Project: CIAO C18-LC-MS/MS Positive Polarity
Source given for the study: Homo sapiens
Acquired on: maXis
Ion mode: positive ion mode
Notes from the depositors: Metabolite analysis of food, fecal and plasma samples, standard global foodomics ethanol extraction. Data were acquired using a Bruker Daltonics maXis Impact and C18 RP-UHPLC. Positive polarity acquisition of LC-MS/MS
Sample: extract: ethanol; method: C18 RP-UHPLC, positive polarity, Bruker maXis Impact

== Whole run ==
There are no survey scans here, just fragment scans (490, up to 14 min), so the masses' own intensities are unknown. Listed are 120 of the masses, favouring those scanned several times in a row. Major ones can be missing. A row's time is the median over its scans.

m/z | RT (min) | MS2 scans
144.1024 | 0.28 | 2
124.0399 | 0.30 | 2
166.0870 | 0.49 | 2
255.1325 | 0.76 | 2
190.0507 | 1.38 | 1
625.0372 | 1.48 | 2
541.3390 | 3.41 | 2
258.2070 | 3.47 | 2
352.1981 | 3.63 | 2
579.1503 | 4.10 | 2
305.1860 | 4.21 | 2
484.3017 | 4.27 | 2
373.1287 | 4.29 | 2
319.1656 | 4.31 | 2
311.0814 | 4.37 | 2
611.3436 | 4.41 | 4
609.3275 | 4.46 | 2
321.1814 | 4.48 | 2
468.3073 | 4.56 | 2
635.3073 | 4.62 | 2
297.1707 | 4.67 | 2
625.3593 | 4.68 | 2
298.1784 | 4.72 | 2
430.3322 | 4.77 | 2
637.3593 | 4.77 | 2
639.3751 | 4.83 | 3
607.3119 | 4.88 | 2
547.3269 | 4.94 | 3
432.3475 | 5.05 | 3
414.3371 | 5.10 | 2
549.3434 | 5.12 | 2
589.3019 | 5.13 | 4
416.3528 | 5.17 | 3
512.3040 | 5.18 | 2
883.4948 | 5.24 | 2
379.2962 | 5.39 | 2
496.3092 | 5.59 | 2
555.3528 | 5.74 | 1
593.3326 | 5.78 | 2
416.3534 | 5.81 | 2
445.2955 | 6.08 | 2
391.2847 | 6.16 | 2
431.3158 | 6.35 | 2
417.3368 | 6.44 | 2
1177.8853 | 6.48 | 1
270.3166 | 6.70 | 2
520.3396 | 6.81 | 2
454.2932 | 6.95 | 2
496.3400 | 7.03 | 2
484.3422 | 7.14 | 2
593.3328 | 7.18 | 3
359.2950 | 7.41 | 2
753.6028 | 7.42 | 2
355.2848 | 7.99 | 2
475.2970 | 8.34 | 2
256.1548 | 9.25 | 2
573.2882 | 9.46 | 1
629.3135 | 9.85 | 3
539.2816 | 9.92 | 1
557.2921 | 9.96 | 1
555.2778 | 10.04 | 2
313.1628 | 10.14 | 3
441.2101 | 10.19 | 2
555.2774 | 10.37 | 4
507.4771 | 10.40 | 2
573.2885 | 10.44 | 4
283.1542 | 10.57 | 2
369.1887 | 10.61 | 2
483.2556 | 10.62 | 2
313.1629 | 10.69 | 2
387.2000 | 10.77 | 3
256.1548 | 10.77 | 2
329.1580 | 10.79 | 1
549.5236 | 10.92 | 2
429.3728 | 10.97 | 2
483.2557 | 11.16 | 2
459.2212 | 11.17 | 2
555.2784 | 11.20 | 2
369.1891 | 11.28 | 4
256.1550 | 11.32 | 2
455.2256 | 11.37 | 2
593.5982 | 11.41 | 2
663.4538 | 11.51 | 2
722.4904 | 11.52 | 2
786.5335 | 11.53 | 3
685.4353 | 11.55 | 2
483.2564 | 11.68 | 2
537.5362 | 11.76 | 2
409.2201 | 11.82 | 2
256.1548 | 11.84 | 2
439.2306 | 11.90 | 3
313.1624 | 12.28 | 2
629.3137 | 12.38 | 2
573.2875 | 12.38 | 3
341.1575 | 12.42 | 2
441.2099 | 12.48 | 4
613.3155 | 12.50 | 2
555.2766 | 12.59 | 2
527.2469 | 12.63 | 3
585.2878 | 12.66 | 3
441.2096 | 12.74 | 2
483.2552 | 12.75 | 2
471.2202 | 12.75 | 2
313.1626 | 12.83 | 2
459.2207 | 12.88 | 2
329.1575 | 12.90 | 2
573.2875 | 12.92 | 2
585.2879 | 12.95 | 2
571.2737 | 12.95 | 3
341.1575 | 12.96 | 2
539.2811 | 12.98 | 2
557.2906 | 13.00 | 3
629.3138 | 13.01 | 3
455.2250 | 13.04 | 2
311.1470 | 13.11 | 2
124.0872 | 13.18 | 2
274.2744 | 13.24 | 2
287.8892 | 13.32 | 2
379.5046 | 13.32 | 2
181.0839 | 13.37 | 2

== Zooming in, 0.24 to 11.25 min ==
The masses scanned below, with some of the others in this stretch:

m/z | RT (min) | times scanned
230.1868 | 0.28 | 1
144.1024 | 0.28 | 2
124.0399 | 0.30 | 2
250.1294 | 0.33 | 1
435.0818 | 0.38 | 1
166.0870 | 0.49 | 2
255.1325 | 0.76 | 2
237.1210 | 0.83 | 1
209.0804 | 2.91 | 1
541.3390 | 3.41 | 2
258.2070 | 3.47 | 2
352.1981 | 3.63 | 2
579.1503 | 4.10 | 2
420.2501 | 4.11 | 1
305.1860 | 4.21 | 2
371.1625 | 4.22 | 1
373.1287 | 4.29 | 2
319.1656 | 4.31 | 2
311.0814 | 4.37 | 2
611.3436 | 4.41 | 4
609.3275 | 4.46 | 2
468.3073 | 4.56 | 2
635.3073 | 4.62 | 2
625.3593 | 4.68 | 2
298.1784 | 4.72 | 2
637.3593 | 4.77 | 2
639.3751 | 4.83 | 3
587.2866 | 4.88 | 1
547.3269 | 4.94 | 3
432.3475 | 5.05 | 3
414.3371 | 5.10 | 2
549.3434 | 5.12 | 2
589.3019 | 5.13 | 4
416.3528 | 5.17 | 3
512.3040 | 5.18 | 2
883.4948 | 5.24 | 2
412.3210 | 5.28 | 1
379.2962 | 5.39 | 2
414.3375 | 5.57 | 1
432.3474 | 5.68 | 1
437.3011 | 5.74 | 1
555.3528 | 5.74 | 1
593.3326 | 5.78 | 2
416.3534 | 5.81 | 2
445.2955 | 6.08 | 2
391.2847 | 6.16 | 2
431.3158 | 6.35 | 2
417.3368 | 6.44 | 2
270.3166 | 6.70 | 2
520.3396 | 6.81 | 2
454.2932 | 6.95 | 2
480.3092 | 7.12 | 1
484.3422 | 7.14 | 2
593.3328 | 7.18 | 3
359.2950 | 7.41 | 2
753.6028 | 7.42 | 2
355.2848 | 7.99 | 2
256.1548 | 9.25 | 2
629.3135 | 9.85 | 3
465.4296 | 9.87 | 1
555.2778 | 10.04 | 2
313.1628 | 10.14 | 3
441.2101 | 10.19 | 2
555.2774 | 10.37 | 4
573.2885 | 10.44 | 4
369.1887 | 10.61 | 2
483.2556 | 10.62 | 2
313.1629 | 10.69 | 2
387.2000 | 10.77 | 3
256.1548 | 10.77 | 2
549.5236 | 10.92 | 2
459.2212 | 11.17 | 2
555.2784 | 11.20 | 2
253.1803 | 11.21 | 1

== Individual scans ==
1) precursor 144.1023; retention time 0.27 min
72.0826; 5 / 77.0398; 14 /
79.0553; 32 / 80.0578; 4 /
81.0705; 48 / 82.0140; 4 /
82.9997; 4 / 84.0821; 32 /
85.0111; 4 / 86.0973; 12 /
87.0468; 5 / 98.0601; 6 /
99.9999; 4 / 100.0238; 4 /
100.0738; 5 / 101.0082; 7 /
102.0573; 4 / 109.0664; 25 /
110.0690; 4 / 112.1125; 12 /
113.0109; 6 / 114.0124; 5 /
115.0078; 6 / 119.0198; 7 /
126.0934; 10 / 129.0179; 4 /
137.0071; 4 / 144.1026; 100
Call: Composition C7H14NO2+; not identified further.
Peak assignments:
144.1026 C7H14NO2+ (precursor)
109.0664 C7H9O+ loss of H2O + NH3
98.0601 C5H8NO+ loss of C2H6O
86.0973 C5H12N+ loss of C2H2O2
84.0821 C5H10N+ loss of C2H4O2
81.0705 C6H9+ loss of CH5NO2
79.0553 C6H7+
77.0398 C6H5+

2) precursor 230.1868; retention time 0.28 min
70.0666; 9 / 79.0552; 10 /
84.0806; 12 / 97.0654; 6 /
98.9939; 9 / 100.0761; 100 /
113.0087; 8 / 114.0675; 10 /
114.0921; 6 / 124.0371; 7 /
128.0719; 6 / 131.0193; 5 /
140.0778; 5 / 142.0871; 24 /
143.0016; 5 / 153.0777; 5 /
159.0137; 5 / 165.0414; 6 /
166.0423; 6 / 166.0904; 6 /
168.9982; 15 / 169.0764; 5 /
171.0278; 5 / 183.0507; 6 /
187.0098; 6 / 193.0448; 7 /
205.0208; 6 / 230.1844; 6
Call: Tentative composition C11H24N3O2+.
Peak assignments:
142.0871 C7H12NO2+ loss of C4H12N2
128.0719 C6H10NO2+
114.0921 C6H12NO+
114.0675 C4H8N3O+
100.0761 C5H10NO+
97.0654 C6H9O+
84.0806 C5H10N+
79.0552 C6H7+
70.0666 C4H8N+

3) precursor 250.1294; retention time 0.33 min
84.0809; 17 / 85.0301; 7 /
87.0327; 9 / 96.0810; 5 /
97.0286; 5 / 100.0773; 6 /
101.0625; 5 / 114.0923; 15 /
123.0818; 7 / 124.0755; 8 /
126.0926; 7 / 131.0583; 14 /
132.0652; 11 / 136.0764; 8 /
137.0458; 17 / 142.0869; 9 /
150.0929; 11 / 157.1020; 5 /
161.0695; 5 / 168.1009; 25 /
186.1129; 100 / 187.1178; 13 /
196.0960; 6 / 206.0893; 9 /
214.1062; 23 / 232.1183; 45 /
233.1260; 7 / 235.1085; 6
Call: Likely formula C10H19NO6 ([M+H]+, ion C10H20NO6+).
Possible structures for C10H19NO6 [M+H]+ (probability):
CC(C)C(NCC(=O)C(O)C(O)CO)C(=O)O: 0.10
CC(C)C(NCC1(O)OCC(O)C1O)C(=O)O (in silico): 0.06
CC(C)C(NC(C=O)C(O)C(O)CO)C(=O)O (in silico): 0.03
not listed: 0.81
Peak assignments:
232.1183 C10H18NO5+ loss of H2O
186.1129 C9H16NO3+ loss of CH2O2 + H2O
150.0929 C9H12NO+
142.0869 C7H12NO2+
136.0764 C8H10NO+
132.0652 C5H10NO3+
126.0926 C7H12NO+
124.0755 C7H10NO+
114.0923 C6H12NO+
97.0286 C5H5O2+
96.0810 C6H10N+
84.0809 C5H10N+

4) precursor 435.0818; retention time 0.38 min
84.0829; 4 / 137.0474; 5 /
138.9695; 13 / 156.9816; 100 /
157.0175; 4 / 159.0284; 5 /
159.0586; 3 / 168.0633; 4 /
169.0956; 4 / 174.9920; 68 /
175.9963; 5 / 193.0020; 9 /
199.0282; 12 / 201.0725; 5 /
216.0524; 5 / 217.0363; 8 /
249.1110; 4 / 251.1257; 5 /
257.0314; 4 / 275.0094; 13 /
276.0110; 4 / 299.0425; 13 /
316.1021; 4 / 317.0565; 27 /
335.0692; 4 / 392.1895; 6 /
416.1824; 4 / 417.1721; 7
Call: Reads as metal adduct ion.

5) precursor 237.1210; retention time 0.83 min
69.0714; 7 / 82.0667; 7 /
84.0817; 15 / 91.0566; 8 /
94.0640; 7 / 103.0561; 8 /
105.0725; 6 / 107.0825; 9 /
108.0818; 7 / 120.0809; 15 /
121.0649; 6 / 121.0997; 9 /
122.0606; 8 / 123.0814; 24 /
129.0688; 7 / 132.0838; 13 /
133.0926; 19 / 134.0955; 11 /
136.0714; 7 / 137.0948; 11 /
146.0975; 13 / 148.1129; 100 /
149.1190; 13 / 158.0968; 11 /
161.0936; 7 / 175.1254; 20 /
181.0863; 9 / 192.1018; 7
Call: By mass alone: 108.0818 C7H10N+, 84.0817 C5H10N+, 82.0667 C5H8N+. No confident formula. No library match.

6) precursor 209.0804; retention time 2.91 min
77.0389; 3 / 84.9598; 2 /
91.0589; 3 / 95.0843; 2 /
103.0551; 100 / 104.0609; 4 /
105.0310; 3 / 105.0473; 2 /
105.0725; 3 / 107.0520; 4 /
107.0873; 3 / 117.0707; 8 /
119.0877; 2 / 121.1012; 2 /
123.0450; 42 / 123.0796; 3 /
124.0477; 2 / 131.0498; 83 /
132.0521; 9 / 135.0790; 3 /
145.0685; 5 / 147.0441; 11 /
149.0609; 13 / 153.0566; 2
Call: Composition C11H13O4+; not identified further.
Possible structures (probability):
5-(3,4-Dihydroxybenzyl)-4,5-dihydrofuran-2(3H)-one, O=C1CCC(Cc2ccc(O)c(O)c2)O1 as [M+H]+: 0.17
4-Hydroxy-(3',4'-dihydroxyphenyl)-valeric acid, O=C(O)CCC(O)Cc1ccc(O)c(O)c1 as [M+H-H2O]+: 0.05
5-[(2,3-dihydroxyphenyl)methyl]oxolan-2-one, O=C1CCC(Cc2cccc(O)c2O)O1 as [M+H]+: 0.03
not listed: 0.75
Peak assignments:
149.0609 C9H9O2+ loss of C2H4O2
147.0441 C9H7O2+ loss of C2H6O2
131.0498 C9H7O+ loss of C2H6O3
117.0707 C9H9+ loss of C2H4O4
103.0551 C8H7+

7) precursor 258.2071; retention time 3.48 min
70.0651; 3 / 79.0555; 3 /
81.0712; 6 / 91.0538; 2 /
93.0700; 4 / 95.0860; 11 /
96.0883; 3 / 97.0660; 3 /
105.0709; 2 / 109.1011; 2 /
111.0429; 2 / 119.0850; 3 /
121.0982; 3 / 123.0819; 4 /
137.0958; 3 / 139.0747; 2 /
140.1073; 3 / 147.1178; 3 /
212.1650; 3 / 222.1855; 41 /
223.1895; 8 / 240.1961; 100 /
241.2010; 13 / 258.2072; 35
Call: Likely formula C14H27NO3 ([M+H]+, ion C14H28NO3+).
Possible structures for C14H27NO3 [M+H]+ (probability):
CC1NC(CCCCCCCC(=O)O)CCC1O: 0.21
not listed: 0.79
Peak assignments:
258.2072 C14H28NO3+ (precursor)
240.1961 C14H26NO2+ loss of H2O
222.1855 C14H24NO+ loss of 2 H2O
95.0860 C7H11+
81.0712 C6H9+

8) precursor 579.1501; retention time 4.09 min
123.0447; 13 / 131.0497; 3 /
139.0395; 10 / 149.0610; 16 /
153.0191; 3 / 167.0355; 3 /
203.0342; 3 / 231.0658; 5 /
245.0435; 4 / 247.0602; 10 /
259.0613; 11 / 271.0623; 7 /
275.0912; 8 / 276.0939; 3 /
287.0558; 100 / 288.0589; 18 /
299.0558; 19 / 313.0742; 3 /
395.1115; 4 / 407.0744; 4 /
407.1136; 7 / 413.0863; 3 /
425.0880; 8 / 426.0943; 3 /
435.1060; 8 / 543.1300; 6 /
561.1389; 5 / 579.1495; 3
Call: Likely formula C30H26O12 ([M+H]+, ion C30H27O12+).
Peak assignments:
579.1495 C30H27O12+ (precursor)
561.1389 C30H25O11+ loss of H2O
543.1300 C30H23O10+ loss of 2 H2O
425.0880 C22H17O9+
407.1136 C23H19O7+
299.0558 C16H11O6+
287.0558 C15H11O6+
275.0912 C15H15O5+
271.0623 C15H11O5+
259.0613 C14H11O5+
247.0602 C13H11O5+
231.0658 C13H11O4+
149.0610 C9H9O2+
139.0395 C7H7O3+

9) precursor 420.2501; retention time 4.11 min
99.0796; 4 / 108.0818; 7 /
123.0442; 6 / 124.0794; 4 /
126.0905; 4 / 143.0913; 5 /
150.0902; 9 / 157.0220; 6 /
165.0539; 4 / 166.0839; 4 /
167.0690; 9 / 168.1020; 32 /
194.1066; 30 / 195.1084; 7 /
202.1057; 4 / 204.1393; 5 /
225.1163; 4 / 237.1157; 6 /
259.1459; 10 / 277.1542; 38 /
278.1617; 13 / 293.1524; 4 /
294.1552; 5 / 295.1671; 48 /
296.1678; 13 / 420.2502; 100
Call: Tentative composition C22H34N3O5+. A better scan would help confirm this.
Peak assignments:
420.2502 C22H34N3O5+ (precursor)
295.1671 C15H23N2O4+
293.1524 C15H21N2O4+
277.1542 C15H21N2O3+
259.1459 C15H19N2O2+
204.1393 C13H18NO+
194.1066 C10H14N2O2+•
168.1020 C9H14NO2+
167.0690 C7H9N3O2+•
166.0839 C4H12N3O4+
108.0818 C7H10N+

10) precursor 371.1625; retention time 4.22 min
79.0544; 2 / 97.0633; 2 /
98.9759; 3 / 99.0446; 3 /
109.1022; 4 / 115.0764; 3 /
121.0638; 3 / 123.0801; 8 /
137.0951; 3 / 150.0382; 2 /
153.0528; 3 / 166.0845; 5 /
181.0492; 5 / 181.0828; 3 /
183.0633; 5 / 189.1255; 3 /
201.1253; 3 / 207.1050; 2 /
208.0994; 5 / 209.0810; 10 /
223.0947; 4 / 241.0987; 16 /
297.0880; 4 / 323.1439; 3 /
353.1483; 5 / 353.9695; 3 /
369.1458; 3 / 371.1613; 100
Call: By mass alone: 115.0764 C6H11O2+, 109.1022 C8H13+, 79.0544 C6H7+. No confident formula. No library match.

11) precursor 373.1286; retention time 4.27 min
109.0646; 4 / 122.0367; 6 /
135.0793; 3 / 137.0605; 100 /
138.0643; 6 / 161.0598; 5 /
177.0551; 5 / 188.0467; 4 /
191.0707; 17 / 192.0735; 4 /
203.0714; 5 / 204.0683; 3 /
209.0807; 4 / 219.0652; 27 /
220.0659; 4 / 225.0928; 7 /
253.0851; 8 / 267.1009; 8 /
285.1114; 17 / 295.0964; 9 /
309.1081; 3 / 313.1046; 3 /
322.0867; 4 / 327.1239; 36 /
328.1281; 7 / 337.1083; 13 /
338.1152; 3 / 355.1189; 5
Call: Likely formula C20H20O7 ([M+H]+, ion C20H21O7+).
Peak assignments:
355.1189 C20H19O6+ loss of H2O
337.1083 C20H17O5+ loss of 2 H2O
327.1239 C19H19O5+ loss of CH2O2
295.0964 C18H15O4+ loss of C2H6O3
285.1114 C17H17O4+ loss of C3H4O3
267.1009 C17H15O3+
225.0928 C15H13O2+
219.0652 C12H11O4+
203.0714 C12H11O3+
191.0707 C11H11O3+
177.0551 C10H9O3+
161.0598 C10H9O2+

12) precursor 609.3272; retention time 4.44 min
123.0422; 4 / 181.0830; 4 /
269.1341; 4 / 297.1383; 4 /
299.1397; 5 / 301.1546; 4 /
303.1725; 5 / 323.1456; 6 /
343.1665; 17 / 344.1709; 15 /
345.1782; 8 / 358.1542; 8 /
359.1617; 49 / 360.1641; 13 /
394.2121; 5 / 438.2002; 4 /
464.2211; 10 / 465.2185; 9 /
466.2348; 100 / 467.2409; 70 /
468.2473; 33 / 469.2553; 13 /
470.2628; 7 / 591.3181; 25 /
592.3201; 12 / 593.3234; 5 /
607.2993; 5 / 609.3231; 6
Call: Likely formula C33H44N4O7 ([M+H]+, ion C33H45N4O7+).
Peak assignments:
591.3181 C33H43N4O6+ loss of H2O
467.2409 C26H33N3O5+•
466.2348 C26H32N3O5+
359.1617 C19H23N2O5+
345.1782 C14H25N4O6+
344.1709 C16H26NO7+
343.1665 C19H23N2O4+
323.1456 C24H19O+
303.1725 C17H23N2O3+
301.1546 C17H21N2O3+
299.1397 C17H19N2O3+

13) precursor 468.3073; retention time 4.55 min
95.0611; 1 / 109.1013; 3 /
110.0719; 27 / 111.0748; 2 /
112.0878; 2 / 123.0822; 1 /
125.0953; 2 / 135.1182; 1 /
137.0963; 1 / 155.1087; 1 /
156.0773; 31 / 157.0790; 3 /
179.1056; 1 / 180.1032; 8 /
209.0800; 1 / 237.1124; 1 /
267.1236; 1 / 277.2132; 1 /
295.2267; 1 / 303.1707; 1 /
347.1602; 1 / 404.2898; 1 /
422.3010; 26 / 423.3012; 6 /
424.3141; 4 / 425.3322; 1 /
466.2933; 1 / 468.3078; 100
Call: Likely formula C24H41N3O6 ([M+H]+, ion C24H42N3O6+).
Peak assignments:
468.3078 C24H42N3O6+ (precursor)
422.3010 C23H40N3O4+ loss of CH2O2
277.2132 C13H29N2O4+
267.1236 C14H19O5+
180.1032 C10H14NO2+
156.0773 C6H10N3O2+
112.0878 C5H10N3+
110.0719 C5H8N3+
109.1013 C8H13+
95.0611 C5H7N2+

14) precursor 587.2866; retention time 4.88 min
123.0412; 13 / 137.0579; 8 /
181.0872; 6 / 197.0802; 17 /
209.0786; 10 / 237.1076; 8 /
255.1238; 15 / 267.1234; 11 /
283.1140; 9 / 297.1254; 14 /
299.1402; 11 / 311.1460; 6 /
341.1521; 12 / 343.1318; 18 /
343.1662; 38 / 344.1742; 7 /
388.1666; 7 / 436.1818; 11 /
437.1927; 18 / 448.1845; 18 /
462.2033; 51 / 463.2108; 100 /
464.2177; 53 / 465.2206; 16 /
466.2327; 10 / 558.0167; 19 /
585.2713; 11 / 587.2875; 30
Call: Tentative composition C33H39N4O6+.
Possible structures for C33H38N4O6 [M+H]+ (probability):
C=CC1=C(C)C(Cc2[nH]c(C=c3[nH]c(=CC4=NC(=O)C(C)C4=CC)c(C)c3CCC(=O)O)c(CCC(=O)O)c2C)NC1=O: 0.16
Phycourobilin, C=CC1=C(C)C(CC2=NC(=Cc3[nH]c(CC4NC(=O)C(C)=C4C=C)c(C)c3CCC(=O)O)C(CCC(=O)O)=C2C)NC1=O: 0.03
not listed: 0.81
Peak assignments:
587.2875 C33H39N4O6+ (precursor)
466.2327 C26H32N3O5+
464.2177 C26H30N3O5+
463.2108 C28H31O6+
462.2033 C26H28N3O5+
437.1927 C31H23N3+•
436.1818 C28H24N2O3+•
388.1666 C23H22N3O3+
343.1662 C19H23N2O4+
343.1318 C18H19N2O5+
341.1521 C19H21N2O4+
311.1460 C23H19O+
299.1402 C17H19N2O3+
297.1254 C17H17N2O3+
283.1140 C21H15O+

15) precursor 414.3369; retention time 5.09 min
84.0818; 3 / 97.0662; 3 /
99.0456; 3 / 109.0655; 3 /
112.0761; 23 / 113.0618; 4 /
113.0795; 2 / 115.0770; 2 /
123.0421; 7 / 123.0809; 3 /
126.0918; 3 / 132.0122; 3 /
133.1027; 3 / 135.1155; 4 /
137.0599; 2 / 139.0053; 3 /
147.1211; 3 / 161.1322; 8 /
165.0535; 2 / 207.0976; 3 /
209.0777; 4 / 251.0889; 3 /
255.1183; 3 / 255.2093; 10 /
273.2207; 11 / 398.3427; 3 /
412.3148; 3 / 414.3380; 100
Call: Composition C27H44NO2+; not identified further.
Possible structures for C27H43NO2 [M+H]+ (probability):
Rubijervine, CC1CCC2C(C)C3C(CC4C5CC=C6CC(O)CCC6(C)C5CC(O)C43C)N2C1: 0.27
CC(CN1CCCC(=O)C1)C1CCC2C3CC=C4CC(O)CCC4(C)C3CCC12C: 0.07
Solasodine, CC1CCC2(NC1)OC1CC3C4CC=C5CC(O)CCC5(C)C4CCC3(C)C1C2C: 0.06
CC(CN1CCC(=O)CC1)C1CCC2C3CC=C4CC(O)CCC4(C)C3CCC12C: 0.06
CC(CC1CCN(C)C1=O)C1CCC2C3CC=C4CC(O)CCC4(C)C3CCC12C: 0.05
not listed: 0.49
Peak assignments:
414.3380 C27H44NO2+ (precursor)
273.2207 C19H29O+
161.1322 C12H17+
133.1027 C10H13+
126.0918 C7H12NO+
115.0770 C6H11O2+
112.0761 C6H10NO+
109.0655 C7H9O+
99.0456 C5H7O2+
97.0662 C6H9O+
84.0818 C5H10N+

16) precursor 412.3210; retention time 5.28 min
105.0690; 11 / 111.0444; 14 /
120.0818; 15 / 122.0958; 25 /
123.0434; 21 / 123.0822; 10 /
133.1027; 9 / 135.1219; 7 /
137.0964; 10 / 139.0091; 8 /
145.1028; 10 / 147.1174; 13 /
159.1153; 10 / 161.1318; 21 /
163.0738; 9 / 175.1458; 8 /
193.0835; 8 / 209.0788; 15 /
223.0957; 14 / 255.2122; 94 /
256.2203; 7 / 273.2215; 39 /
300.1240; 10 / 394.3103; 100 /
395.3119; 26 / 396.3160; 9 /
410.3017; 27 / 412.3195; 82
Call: Composition C27H42NO2+; not identified further.
Peak assignments:
412.3195 C27H42NO2+ (precursor)
394.3103 C27H40NO+ loss of H2O
273.2215 C19H29O+
255.2122 C19H27+
147.1174 C11H15+
145.1028 C11H13+
133.1027 C10H13+
120.0818 C8H10N+
111.0444 C6H7O2+

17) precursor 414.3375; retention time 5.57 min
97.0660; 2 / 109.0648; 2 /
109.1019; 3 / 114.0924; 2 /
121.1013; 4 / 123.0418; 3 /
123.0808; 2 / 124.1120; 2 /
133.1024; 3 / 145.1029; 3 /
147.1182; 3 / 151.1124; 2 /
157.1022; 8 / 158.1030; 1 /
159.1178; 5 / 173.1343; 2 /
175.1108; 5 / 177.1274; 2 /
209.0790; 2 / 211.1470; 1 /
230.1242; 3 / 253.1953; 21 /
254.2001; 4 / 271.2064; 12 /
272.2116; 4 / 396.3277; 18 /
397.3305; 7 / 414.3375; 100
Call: Formula C27H43NO2, ion [M+H]+. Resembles Solasodine (CC1CCC2(NC1)OC1CC3C4CC=C5CC(O)CCC5(C)C4CCC3(C)C1C2C) but not peak for peak; possibly an isomer.
Peak assignments:
414.3375 C27H44NO2+ (precursor)
396.3277 C27H42NO+ loss of H2O
271.2064 C19H27O+
253.1953 C19H25+
173.1343 C13H17+
159.1178 C12H15+
157.1022 C12H13+
147.1182 C11H15+
145.1029 C11H13+
133.1024 C10H13+
124.1120 C8H14N+
114.0924 C6H12NO+
109.1019 C8H13+

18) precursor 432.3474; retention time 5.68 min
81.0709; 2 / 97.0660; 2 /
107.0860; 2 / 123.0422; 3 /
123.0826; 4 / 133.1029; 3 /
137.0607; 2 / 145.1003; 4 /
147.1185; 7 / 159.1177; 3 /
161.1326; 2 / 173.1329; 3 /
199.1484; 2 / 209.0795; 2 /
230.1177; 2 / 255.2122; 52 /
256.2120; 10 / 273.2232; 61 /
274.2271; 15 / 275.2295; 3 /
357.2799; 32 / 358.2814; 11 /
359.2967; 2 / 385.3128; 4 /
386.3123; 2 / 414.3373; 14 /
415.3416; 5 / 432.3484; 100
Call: Likely formula C27H45NO3 ([M+H]+, ion C27H46NO3+).
Peak assignments:
432.3484 C27H46NO3+ (precursor)
414.3373 C27H44NO2+ loss of H2O
385.3128 C26H41O2+ loss of CH5NO
357.2799 C24H37O2+ loss of C3H9NO
273.2232 C19H29O+
255.2122 C19H27+
173.1329 C13H17+
159.1177 C12H15+
147.1185 C11H15+
133.1029 C10H13+

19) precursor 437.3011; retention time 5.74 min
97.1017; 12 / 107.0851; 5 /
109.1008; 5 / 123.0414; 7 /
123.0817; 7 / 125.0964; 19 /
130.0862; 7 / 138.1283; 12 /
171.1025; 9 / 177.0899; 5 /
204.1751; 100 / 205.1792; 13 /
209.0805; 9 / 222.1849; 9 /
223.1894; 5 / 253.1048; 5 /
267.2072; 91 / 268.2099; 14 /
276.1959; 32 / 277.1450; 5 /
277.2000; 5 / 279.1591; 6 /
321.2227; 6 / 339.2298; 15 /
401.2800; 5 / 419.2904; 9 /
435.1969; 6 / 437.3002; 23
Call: Tentative composition C27H42NaO3+. This ion alone may not settle the call.

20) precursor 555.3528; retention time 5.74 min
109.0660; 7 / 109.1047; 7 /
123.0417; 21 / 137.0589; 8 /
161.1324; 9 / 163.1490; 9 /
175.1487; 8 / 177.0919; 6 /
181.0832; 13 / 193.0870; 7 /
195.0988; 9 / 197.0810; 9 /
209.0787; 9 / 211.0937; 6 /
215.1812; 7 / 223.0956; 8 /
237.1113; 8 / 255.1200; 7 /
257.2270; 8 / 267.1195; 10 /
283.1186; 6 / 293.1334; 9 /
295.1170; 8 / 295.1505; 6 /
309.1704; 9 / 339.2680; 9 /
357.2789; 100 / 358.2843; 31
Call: Tentative composition C30H51O9+. Likely class: Steroids and steroid derivatives.
Possible structures for C30H50O9 [M+H]+ (probability):
CC(CCC(=O)O)C1CCC2C3CCC4CC(OC5OC(CO)C(O)C(O)C5O)CCC4(C)C3CC(O)C12C: 0.21
chenodeoxycholic acid-3-O-glucoside, CC(CCC(=O)O)C1CCC2C3C(O)CC4CC(OC5OC(CO)C(O)C(O)C5O)CCC4(C)C3CCC12C: 0.06
not listed: 0.73
Peak assignments:
357.2789 C24H37O2+
309.1704 C17H25O5+
295.1505 C23H19+
295.1170 C15H19O6+
293.1334 C23H17+
283.1186 C14H19O6+
267.1195 C21H15+
257.2270 C19H29+
215.1812 C16H23+
193.0870 C11H13O3+
177.0919 C11H13O2+
175.1487 C13H19+
163.1490 C12H19+
161.1324 C12H17+
109.0660 C7H9O+

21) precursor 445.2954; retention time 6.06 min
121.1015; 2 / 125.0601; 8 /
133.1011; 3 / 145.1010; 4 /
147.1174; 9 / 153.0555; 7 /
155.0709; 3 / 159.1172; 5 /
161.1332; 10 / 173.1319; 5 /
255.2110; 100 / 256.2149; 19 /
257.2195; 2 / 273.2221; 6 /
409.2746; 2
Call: Likely formula C27H40O5 ([M+H]+, ion C27H41O5+).
Peak assignments:
273.2221 C19H29O+
255.2110 C19H27+
161.1332 C12H17+
159.1172 C12H15+
153.0555 C8H9O3+
147.1174 C11H15+
145.1010 C11H13+
125.0601 C7H9O2+

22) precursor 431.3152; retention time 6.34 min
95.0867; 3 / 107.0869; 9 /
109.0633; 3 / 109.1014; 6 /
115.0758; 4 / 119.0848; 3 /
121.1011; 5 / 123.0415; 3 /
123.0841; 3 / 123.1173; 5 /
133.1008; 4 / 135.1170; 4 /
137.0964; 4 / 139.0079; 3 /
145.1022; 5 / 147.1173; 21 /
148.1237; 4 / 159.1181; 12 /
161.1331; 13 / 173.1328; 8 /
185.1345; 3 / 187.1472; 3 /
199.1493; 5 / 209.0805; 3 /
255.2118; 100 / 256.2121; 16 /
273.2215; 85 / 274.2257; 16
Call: Likely formula C27H42O4 ([M+H]+, ion C27H43O4+).
Peak assignments:
273.2215 C19H29O+
255.2118 C19H27+
199.1493 C15H19+
173.1328 C13H17+
161.1331 C12H17+
159.1181 C12H15+
147.1173 C11H15+
145.1022 C11H13+
133.1008 C10H13+
123.1173 C9H15+
109.1014 C8H13+
107.0869 C8H11+

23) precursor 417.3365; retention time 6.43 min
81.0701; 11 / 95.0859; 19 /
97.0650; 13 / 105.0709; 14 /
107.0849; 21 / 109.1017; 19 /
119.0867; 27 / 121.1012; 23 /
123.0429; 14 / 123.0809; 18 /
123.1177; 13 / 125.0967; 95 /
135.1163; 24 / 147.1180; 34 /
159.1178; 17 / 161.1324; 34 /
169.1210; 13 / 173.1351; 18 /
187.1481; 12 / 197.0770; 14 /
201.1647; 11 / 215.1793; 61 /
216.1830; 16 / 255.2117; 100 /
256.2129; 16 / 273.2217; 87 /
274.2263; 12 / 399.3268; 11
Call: Composition C27H45O3+; not identified further.
Peak assignments:
399.3268 C27H43O2+ loss of H2O
273.2217 C19H29O+
255.2117 C19H27+
215.1793 C16H23+
201.1647 C15H21+
187.1481 C14H19+
161.1324 C12H17+
159.1178 C12H15+
147.1180 C11H15+
135.1163 C10H15+
125.0967 C8H13O+
123.1177 C9H15+
119.0867 C9H11+
109.1017 C8H13+
107.0849 C8H11+
105.0709 C8H9+
97.0650 C6H9O+
95.0859 C7H11+
81.0701 C6H9+

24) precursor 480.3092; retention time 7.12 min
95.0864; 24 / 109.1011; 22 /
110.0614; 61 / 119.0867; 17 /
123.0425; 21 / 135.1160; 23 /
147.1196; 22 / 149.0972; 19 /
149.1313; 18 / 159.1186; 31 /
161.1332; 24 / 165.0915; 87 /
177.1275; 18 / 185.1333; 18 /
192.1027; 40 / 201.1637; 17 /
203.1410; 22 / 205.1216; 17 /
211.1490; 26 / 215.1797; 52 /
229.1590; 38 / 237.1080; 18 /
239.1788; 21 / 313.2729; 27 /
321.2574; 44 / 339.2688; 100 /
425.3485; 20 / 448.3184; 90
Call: Probably LPE 18:1, C23H46NO7P, as [M+H]+. A better scan would help confirm this.
Peak assignments:
339.2688 C17H40O4P+
321.2574 C17H38O3P+
313.2729 C19H37O3+
229.1590 C16H21O+
215.1797 C16H23+
211.1490 C16H19+
201.1637 C15H21+
192.1027 C11H14NO2+
185.1333 C14H17+
177.1275 C12H17O+
165.0915 C10H13O2+
161.1332 C12H17+
159.1186 C12H15+
149.0972 C10H13O+
119.0867 C9H11+
110.0614 C6H8NO+
109.1011 C8H13+
95.0864 C7H11+

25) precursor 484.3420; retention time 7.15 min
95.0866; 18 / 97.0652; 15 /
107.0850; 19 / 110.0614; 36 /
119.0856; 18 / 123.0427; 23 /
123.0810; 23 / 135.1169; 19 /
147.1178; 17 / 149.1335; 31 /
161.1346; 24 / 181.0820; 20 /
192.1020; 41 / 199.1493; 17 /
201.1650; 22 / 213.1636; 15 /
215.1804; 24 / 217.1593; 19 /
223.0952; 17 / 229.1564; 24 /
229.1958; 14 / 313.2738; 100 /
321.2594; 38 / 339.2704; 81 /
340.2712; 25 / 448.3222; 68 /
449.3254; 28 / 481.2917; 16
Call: Likely formula C30H45NO4 ([M+H]+, ion C30H46NO4+).
Possible structures for C30H45NO4 [M+H]+ (probability):
CC(CCC(=O)Nc1ccccc1O)C1CCC2C3CCC4CC(O)CCC4(C)C3CC(O)C12C (in silico): 0.17
CC(CCC(=O)Nc1ccc(O)cc1)C1CCC2C3CCC4CC(O)CCC4(C)C3CC(O)C12C (in silico): 0.03
not listed: 0.80
Peak assignments:
448.3222 C30H42NO2+ loss of 2 H2O
339.2704 C24H35O+
321.2594 C24H33+
313.2738 C19H37O3+
229.1958 C17H25+
217.1593 C15H21O+
215.1804 C16H23+
213.1636 C16H21+
201.1650 C15H21+
199.1493 C15H19+
192.1020 C11H14NO2+
149.1335 C11H17+
147.1178 C11H15+
135.1169 C10H15+
119.0856 C9H11+
110.0614 C6H8NO+
107.0850 C8H11+
97.0652 C6H9O+
95.0866 C7H11+

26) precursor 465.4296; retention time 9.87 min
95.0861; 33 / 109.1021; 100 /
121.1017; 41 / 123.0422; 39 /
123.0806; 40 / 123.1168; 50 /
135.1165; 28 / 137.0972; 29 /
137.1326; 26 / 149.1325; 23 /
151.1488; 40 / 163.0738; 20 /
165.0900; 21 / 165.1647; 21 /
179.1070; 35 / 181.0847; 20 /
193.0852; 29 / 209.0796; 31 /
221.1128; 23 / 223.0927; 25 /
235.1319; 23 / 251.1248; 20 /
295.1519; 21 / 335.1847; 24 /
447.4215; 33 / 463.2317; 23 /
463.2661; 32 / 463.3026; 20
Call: Tentative composition C30H57O3+.
Peak assignments:
447.4215 C30H55O2+ loss of H2O
179.1070 C11H15O2+
165.1647 C12H21+
151.1488 C11H19+
149.1325 C11H17+
137.1326 C10H17+
135.1165 C10H15+
123.1168 C9H15+
109.1021 C8H13+
95.0861 C7H11+

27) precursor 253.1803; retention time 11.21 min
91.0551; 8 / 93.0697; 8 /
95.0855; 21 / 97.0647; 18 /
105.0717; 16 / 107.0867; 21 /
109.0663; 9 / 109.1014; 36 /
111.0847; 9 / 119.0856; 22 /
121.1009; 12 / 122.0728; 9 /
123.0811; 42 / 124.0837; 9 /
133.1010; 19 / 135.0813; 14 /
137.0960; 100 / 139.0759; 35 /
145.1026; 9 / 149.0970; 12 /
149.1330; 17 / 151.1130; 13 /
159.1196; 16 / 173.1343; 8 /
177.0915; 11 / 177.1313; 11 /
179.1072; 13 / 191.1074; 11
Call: Likely formula C15H24O3 ([M+H]+, ion C15H25O3+).
Peak assignments:
191.1074 C12H15O2+
179.1072 C11H15O2+ loss of C4H10O
173.1343 C13H17+
151.1130 C10H15O+
149.1330 C11H17+
149.0970 C10H13O+
139.0759 C8H11O2+
135.0813 C9H11O+
133.1010 C10H13+
119.0856 C9H11+
109.1014 C8H13+
109.0663 C7H9O+
107.0867 C8H11+
97.0647 C6H9O+
95.0855 C7H11+
93.0697 C7H9+
91.0551 C7H7+

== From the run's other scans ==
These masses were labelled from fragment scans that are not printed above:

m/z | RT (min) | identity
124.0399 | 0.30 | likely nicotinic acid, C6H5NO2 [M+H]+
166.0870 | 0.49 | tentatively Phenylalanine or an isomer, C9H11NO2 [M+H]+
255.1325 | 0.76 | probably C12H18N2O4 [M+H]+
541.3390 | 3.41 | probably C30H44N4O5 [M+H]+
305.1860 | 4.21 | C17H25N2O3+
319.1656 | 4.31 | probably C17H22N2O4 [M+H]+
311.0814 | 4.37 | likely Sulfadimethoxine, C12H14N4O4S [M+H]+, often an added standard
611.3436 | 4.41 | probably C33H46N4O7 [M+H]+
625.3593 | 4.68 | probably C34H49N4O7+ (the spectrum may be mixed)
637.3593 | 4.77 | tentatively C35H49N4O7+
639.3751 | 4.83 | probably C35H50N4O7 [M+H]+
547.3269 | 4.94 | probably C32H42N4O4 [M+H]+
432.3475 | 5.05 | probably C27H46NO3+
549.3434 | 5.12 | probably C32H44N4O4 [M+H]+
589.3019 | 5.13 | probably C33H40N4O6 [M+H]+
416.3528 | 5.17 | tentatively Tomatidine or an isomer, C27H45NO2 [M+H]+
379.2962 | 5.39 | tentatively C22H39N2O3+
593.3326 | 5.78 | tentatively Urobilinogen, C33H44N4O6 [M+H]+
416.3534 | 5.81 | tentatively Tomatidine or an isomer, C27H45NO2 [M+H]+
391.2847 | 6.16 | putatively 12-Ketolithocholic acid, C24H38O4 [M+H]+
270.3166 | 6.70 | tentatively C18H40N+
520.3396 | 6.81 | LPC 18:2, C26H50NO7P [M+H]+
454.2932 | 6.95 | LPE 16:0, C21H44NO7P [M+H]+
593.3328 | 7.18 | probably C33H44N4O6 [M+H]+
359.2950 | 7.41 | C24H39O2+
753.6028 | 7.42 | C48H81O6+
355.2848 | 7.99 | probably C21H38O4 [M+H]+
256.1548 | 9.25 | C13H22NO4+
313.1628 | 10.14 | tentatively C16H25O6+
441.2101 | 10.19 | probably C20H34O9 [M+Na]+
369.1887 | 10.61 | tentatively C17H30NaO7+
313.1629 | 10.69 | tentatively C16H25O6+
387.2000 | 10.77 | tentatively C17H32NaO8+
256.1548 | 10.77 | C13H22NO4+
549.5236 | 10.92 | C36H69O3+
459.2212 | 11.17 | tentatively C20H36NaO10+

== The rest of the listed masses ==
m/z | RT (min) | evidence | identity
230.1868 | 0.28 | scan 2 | tentatively C11H24N3O2+
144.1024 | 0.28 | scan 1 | C7H14NO2+
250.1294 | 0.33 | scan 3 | probably C10H19NO6 [M+H]+
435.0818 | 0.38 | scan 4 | probably a metal adduct ion
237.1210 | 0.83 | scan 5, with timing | probably [M+H-H2O]+ of the molecule that gives 255.1325 (C12H18N2O4)
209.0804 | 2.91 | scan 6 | C11H13O4+
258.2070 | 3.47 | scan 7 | probably C14H27NO3 [M+H]+
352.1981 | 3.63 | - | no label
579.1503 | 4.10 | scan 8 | probably C30H26O12 [M+H]+
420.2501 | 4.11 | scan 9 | tentatively C22H34N3O5+
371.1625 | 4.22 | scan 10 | no label
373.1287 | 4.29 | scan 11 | probably C20H20O7 [M+H]+
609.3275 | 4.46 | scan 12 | probably C33H44N4O7 [M+H]+
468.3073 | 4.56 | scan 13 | probably C24H41N3O6 [M+H]+
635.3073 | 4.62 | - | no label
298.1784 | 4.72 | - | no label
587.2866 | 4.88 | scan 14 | tentatively C33H39N4O6+
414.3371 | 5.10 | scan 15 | C27H44NO2+
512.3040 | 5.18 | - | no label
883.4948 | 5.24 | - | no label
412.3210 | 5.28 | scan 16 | C27H42NO2+
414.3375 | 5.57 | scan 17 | tentatively Solasodine or an isomer, C27H43NO2 [M+H]+
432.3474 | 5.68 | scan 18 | probably C27H45NO3 [M+H]+
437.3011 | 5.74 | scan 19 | tentatively C27H42NaO3+
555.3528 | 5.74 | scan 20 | tentatively C30H51O9+
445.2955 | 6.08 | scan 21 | probably C27H40O5 [M+H]+
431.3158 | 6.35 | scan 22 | probably C27H42O4 [M+H]+
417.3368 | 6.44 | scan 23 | C27H45O3+
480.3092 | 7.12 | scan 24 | likely LPE 18:1, C23H46NO7P [M+H]+
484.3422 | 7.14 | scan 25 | probably C30H45NO4 [M+H]+
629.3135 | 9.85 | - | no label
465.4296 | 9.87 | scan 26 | tentatively C30H57O3+
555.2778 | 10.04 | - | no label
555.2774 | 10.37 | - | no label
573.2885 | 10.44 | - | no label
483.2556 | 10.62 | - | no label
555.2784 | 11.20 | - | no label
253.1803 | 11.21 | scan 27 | probably C15H24O3 [M+H]+

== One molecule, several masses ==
- At 0.76 min, 2 masses probably come from one molecule, C12H18N2O4: 255.1325 [M+H]+ and 237.1210 [M+H-H2O]+.